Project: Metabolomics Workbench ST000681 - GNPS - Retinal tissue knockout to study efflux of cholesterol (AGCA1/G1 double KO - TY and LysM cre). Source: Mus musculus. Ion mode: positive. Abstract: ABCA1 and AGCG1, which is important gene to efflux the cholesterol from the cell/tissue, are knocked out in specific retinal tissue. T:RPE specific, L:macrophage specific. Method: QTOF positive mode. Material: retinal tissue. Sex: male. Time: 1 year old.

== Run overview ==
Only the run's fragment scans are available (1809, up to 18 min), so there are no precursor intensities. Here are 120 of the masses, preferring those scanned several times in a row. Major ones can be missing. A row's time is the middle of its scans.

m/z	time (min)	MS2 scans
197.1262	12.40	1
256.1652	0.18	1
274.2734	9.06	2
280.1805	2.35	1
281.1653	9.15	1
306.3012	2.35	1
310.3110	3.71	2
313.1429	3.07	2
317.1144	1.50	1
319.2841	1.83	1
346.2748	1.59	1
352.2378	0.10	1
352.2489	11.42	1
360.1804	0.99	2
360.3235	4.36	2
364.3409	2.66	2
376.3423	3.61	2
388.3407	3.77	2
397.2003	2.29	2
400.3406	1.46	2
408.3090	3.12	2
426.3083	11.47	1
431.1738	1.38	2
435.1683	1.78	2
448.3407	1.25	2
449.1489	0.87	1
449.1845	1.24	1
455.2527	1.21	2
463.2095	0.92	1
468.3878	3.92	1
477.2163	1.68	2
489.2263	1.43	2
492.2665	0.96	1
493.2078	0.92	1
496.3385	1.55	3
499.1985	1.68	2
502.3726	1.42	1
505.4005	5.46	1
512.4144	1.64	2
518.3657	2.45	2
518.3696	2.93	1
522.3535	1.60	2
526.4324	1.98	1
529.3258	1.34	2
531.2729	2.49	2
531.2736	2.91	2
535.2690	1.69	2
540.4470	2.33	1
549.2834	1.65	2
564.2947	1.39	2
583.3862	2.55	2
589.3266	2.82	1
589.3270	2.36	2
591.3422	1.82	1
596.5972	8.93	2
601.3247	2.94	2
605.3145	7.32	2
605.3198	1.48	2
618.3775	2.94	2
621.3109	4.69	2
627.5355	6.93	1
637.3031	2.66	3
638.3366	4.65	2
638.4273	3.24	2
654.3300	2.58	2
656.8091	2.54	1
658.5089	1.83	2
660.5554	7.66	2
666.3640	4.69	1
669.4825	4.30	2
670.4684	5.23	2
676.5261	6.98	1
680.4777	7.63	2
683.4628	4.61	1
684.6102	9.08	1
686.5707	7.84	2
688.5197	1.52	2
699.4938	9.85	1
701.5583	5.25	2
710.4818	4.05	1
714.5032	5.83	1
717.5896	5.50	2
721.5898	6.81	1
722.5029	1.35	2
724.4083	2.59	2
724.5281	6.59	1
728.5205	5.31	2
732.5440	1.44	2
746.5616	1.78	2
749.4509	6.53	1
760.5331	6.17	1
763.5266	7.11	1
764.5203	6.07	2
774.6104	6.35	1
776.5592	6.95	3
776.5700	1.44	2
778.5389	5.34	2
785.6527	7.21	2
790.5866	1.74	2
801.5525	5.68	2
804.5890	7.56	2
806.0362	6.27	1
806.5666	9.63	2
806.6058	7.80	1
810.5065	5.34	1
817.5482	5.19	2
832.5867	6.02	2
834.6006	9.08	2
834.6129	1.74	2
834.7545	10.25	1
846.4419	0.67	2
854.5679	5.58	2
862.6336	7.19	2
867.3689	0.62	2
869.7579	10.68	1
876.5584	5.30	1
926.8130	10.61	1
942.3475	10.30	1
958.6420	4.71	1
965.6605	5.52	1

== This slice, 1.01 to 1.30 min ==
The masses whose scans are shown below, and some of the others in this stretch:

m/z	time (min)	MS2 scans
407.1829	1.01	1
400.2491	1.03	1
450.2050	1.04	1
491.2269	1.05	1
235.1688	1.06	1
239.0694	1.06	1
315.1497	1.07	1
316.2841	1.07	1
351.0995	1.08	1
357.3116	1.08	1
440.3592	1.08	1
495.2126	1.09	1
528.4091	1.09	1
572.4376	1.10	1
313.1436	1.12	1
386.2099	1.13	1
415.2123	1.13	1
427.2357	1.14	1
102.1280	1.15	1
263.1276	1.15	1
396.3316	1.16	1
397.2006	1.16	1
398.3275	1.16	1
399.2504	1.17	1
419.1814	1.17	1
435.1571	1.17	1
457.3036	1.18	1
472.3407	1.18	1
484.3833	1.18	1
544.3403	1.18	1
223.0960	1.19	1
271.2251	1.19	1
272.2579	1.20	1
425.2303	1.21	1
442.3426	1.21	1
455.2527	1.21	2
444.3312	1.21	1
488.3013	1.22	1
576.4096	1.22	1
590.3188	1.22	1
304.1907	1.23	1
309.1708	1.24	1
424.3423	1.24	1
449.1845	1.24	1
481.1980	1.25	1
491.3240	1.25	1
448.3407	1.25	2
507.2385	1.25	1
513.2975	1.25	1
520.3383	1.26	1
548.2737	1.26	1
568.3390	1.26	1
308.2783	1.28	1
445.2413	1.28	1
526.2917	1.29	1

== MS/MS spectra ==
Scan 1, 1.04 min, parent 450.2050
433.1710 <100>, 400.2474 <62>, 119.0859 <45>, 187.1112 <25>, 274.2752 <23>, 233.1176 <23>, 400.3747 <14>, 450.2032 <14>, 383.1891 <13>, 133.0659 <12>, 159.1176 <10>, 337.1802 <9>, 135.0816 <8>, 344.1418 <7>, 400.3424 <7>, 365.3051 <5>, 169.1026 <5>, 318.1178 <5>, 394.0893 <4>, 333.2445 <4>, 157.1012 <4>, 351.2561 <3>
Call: Small ions: 159.1176 C12H15+, 135.0816 C9H11O+, 119.0859 C9H11+.

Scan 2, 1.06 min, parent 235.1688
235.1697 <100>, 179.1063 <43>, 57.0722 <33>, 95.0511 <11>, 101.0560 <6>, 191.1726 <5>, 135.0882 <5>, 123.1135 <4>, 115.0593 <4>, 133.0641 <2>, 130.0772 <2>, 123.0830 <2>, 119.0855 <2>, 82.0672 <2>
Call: Ion C15H23O2+, likely [M+H]+ of C15H22O2; structure open.

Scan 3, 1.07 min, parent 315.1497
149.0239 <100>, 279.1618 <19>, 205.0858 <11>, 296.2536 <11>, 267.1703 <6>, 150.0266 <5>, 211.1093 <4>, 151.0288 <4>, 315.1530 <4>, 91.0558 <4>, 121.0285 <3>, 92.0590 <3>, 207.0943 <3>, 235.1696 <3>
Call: Tentatively Benzyl butyl phthalate, CCCCOC(=O)c1ccccc1C(=O)OCc1ccccc1 or a related isomer (C19H20O4, [M+H]+). The selected precursor is its M+2 isotope peak.

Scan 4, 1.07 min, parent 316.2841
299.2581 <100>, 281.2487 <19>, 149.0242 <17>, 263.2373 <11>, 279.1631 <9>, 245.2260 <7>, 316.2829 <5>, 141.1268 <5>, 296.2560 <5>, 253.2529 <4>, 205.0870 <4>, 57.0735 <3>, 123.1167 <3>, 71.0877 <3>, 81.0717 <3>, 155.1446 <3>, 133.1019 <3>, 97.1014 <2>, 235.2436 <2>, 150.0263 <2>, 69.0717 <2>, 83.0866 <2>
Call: Composition C18H38NO3+; not identified further.
Fragment ions:
- 316.2829 precursor
- 299.2581 C18H35O3+
- 281.2487 C18H33O2+
- 263.2373 C18H31O+
- 253.2529 C17H33O+
- 245.2260 C18H29+
- 141.1268 C9H17O+

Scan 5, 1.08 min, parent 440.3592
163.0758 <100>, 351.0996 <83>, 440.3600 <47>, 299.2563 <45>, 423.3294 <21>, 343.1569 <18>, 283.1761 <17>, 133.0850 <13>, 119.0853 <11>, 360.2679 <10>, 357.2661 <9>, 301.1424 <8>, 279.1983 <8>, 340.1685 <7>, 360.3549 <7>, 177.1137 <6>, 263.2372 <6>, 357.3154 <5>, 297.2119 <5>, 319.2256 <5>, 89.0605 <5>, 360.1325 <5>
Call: Ion formula probably C22H50NO7+. This scan alone may not settle the call.

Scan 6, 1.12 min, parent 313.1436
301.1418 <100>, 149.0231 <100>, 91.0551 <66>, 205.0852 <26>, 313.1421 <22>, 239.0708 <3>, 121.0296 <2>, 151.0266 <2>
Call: Composition C19H21O4+; not identified further.
Fragment ions:
- 313.1421 precursor
- 205.0852 C12H13O3+
- 149.0231 C8H5O3+
- 91.0551 C7H7+

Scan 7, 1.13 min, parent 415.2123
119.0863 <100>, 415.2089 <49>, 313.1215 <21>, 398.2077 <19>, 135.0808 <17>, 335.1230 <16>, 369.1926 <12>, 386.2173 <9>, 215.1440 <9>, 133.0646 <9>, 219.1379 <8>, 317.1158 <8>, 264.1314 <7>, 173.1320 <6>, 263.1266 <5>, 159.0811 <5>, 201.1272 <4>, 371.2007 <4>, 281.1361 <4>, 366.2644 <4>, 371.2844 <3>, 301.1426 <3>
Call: Ion formula probably C24H31O6+.
Fragment ions:
- 415.2089 precursor
- 398.2077 C24H30O5+•
- 313.1215 C22H17O2+
- 219.1379 C14H19O2+
- 215.1440 C15H19O+
- 201.1272 C14H17O+
- 173.1320 C13H17+
- 159.0811 C11H11O+
- 135.0808 C9H11O+
- 133.0646 C9H9O+
- 119.0863 C9H11+

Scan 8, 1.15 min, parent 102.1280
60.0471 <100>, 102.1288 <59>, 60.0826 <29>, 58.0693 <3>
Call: Ion formula probably C6H16N+. Some main peaks are unassigned, so the spectrum may be mixed.

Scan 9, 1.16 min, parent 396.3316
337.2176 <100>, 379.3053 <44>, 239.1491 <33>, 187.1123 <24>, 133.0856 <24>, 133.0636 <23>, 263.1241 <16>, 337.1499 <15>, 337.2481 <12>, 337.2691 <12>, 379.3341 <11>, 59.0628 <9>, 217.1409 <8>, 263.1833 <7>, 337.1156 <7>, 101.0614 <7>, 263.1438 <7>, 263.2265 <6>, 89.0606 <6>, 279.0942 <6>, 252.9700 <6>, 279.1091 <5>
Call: Neutral losses: NH3 to 379.3053. Small ions: 89.0606 C4H9O2+.

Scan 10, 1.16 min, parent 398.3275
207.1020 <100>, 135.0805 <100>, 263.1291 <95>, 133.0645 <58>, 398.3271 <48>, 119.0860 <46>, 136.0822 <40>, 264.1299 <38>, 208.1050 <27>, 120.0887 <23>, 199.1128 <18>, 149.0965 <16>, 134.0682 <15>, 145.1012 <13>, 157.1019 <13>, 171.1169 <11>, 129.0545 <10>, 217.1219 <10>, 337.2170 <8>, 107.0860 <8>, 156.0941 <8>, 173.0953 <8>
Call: Ion formula probably C23H44NO4+.
Fragment ions:
- 398.3271 precursor
- 217.1219 C14H17O2+
- 207.1020 C12H15O3+
- 199.1128 C14H15O+
- 171.1169 C13H15+
- 157.1019 C12H13+
- 149.0965 C10H13O+
- 145.1012 C11H13+
- 135.0805 C9H11O+
- 133.0645 C9H9O+
- 129.0545 C6H9O3+
- 119.0860 C9H11+
- 107.0860 C8H11+

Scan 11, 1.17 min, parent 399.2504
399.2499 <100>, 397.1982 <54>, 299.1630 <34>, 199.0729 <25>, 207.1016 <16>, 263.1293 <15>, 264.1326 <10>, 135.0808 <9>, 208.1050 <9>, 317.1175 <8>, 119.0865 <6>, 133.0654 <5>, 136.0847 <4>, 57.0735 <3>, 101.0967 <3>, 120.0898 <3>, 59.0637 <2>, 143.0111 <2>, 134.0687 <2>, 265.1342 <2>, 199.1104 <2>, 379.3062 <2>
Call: Ion formula probably C18H40O7P+.

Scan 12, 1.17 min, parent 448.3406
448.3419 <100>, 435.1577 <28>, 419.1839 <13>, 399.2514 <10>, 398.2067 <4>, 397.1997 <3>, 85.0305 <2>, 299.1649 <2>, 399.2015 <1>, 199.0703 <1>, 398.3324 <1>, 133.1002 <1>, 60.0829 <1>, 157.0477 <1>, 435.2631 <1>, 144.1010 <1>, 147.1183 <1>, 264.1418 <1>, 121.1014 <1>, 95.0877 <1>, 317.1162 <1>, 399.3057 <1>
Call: Ion formula probably C27H46NO4+.

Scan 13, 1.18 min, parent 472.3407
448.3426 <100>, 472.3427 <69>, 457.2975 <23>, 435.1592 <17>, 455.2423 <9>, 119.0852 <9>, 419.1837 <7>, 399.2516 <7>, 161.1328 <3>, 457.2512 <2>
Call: Ion formula probably C22H51NO7P+. Possibly formed in the source.

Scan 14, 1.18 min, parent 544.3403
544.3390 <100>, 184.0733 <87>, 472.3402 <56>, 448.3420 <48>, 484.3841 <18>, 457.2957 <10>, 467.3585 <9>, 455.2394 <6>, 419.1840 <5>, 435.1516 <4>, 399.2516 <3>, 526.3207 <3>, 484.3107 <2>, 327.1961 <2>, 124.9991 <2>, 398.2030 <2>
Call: Ion C28H51NO7P+, likely [M+H]+ of C28H50NO7P; structure open. Class: Glycerophospholipids.
Fragment ions:
- 544.3390 precursor
- 448.3420 C27H46NO4+
- 184.0733 C5H15NO4P+

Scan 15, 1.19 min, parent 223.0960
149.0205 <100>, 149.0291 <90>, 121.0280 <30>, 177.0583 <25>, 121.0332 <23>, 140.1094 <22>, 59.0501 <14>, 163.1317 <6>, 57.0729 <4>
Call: Ion formula probably C12H15O4+. Some main peaks are unassigned, so the spectrum may be mixed.

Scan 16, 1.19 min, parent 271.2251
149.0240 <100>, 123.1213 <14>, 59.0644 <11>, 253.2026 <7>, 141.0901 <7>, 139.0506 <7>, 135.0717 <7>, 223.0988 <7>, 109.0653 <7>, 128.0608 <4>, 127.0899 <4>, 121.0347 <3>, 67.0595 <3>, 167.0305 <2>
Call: Not annotated.

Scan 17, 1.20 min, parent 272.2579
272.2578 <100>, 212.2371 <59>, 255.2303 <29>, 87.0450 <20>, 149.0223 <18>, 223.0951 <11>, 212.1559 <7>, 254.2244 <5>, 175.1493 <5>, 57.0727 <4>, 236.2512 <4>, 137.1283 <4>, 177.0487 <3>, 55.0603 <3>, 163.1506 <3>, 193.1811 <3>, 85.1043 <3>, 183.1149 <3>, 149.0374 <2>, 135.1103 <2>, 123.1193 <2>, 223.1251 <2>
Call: Ion C16H34NO2+, likely [M+H]+ of C16H33NO2; structure open.
Fragment ions:
- 272.2578 precursor
- 212.2371 C14H30N+
- 87.0450 C4H7O2+

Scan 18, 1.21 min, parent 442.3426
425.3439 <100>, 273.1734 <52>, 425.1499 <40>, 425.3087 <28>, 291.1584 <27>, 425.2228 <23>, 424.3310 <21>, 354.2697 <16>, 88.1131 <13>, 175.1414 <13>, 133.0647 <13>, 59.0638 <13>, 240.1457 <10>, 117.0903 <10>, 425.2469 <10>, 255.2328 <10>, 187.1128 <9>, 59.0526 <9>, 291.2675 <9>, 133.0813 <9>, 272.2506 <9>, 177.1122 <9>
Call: Neutral losses: H2O to 424.3310. Small ions: 88.1131 C5H14N+.

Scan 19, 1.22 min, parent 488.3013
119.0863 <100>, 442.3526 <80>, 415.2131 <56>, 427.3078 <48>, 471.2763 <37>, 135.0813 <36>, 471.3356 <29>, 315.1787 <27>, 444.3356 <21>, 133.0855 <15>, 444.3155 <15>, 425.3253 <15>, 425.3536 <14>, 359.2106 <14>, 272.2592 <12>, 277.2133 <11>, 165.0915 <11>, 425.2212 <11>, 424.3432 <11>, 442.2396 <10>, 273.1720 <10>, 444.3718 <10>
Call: Neutral losses: NH3 to 471.2763. Small ions: 135.0813 C9H11O+, 119.0863 C9H11+.

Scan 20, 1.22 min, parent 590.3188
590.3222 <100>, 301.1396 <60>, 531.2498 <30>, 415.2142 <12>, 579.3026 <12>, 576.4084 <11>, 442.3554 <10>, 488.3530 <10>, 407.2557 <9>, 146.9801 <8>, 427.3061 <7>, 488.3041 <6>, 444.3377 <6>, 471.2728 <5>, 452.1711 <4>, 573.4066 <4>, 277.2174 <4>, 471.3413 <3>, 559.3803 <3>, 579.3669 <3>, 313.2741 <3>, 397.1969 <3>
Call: Ion formula probably C30H50NNaO7P+. This scan alone may not settle the call.

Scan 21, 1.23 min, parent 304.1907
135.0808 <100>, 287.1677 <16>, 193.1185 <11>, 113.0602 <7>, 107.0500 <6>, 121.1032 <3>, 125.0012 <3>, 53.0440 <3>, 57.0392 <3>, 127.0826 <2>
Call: Ion formula probably C18H26NO3+.
Fragment ions:
- 135.0808 C9H11O+
- 113.0602 C6H9O2+
- 107.0500 C7H7O+
Ranked candidates for C18H22O3 [M+NH4]+:
- 4-[2-[4-(2-hydroxypropoxy)phenyl]propan-2-yl]phenol, CC(O)COc1ccc(C(C)(C)c2ccc(O)cc2)cc1, p=0.18
- not listed, p=0.82

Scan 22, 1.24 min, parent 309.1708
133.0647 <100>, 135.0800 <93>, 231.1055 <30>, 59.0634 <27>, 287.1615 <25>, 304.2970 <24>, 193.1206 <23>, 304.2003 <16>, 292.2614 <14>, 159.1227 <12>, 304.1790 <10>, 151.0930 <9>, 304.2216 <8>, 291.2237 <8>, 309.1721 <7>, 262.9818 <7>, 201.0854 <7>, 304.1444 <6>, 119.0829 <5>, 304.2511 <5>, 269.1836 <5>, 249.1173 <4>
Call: Candidate ion formulas, none certain: C18H21N4O+, score 0.26.

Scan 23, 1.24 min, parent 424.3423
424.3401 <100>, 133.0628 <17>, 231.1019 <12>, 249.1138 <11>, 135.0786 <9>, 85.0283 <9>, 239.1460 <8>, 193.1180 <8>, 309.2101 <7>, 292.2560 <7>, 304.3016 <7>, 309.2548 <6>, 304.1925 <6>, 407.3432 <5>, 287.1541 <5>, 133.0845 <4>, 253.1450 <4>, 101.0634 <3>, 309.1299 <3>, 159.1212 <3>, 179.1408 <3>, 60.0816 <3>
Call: Ion formula probably C25H46NO4+.

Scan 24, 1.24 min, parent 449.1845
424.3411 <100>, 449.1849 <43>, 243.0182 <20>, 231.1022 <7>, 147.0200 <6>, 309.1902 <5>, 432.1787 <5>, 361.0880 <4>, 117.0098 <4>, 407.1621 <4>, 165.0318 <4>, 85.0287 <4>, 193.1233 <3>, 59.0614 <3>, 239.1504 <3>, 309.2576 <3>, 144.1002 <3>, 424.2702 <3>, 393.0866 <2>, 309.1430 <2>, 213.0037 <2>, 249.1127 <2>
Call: Ion formula probably C27H30O4P+. Possibly formed in the source.

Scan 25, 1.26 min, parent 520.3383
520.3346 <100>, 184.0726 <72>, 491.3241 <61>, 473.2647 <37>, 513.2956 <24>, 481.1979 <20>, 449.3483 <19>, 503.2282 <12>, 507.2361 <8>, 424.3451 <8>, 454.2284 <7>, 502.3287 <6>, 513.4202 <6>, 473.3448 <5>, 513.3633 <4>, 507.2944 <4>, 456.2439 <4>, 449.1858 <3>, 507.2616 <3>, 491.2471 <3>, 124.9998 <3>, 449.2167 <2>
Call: Lipid: LPC 18:2 (C26H50NO7P, [M+H]+).
Fragment ions:
- 520.3346 precursor
- 502.3287 C26H49NO6P+
- 424.3451 C25H46NO4+
- 184.0726 C5H15NO4P+
- 124.9998 C2H6O4P+

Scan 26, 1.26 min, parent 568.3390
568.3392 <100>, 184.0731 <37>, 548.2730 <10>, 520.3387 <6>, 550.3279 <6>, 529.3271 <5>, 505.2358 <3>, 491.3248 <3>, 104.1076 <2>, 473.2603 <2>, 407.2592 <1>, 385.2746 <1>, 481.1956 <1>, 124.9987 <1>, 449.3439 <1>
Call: Lipid: LPC 22:6 (C30H50NO7P, [M+H]+). Double-bond position and branching are not determined.
Fragment ions:
- 568.3392 precursor
- 550.3279 C30H49NO6P+
- 529.3271 C28H50O7P+
- 184.0731 C5H15NO4P+
- 104.1076 C5H14NO+

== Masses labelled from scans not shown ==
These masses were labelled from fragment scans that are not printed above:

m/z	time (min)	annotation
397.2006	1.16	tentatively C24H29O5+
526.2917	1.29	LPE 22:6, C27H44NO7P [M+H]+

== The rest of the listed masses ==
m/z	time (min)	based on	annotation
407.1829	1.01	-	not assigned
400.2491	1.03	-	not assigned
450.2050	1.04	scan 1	not assigned
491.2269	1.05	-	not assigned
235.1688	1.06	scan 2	probably C15H22O2 [M+H]+
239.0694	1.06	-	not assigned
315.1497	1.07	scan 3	perhaps an isotope peak of C19H21O4+
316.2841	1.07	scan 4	C18H38NO3+
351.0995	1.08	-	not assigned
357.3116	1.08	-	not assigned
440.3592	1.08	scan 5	tentatively C22H50NO7+, in a PEG-type series, so probably a contaminant
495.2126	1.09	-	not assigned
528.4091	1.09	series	likely an ethoxylated polymer, one of a series 44.026 Da apart in neutral mass
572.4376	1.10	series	likely an ethoxylated polymer, one of a series 44.026 Da apart in neutral mass
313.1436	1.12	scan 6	C19H21O4+
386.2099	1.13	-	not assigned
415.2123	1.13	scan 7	tentatively C24H31O6+
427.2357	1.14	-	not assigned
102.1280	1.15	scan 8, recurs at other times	tentatively C6H16N+ (the spectrum may be mixed) (perhaps background, or a peak's tail)
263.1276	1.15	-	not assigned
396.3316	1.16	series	likely an ethoxylated polymer, one of a series 44.026 Da apart in neutral mass
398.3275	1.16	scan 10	tentatively C23H44NO4+
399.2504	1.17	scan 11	tentatively C18H40O7P+
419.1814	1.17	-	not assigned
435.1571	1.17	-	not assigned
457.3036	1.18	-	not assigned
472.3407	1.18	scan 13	tentatively C22H51NO7P+
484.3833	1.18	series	likely an ethoxylated polymer, one of a series 44.026 Da apart in neutral mass
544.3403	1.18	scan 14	probably C28H50NO7P [M+H]+
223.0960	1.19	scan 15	tentatively C12H15O4+ (the spectrum may be mixed)
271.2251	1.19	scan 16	not assigned
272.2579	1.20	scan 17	probably C16H33NO2 [M+H]+
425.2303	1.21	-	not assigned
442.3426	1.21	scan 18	not assigned
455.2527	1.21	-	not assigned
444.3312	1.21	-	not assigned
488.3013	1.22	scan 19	not assigned
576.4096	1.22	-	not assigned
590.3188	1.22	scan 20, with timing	probably [M+Na]+ of the molecule that gives 568.3390 (LPC 22:6)
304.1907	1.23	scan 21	tentatively C18H26NO3+
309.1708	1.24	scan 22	not assigned
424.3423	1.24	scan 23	tentatively C25H46NO4+
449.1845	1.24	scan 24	tentatively C27H30O4P+
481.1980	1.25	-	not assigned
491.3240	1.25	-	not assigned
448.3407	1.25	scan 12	tentatively C27H46NO4+
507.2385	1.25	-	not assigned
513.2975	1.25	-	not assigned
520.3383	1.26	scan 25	LPC 18:2, C26H50NO7P [M+H]+
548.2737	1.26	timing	probably [M+Na]+ of the molecule that gives 526.2917 (LPE 22:6)
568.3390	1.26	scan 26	LPC 22:6, C30H50NO7P [M+H]+
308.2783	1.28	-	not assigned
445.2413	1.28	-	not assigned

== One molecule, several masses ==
- At 1.26 min, 2 masses probably come from one molecule, LPC 22:6 (C30H50NO7P): 568.3390 [M+H]+ and 590.3188 [M+Na]+.
- At 1.29 min, 2 masses probably come from one molecule, LPE 22:6 (C27H44NO7P): 526.2917 [M+H]+ and 548.2737 [M+Na]+.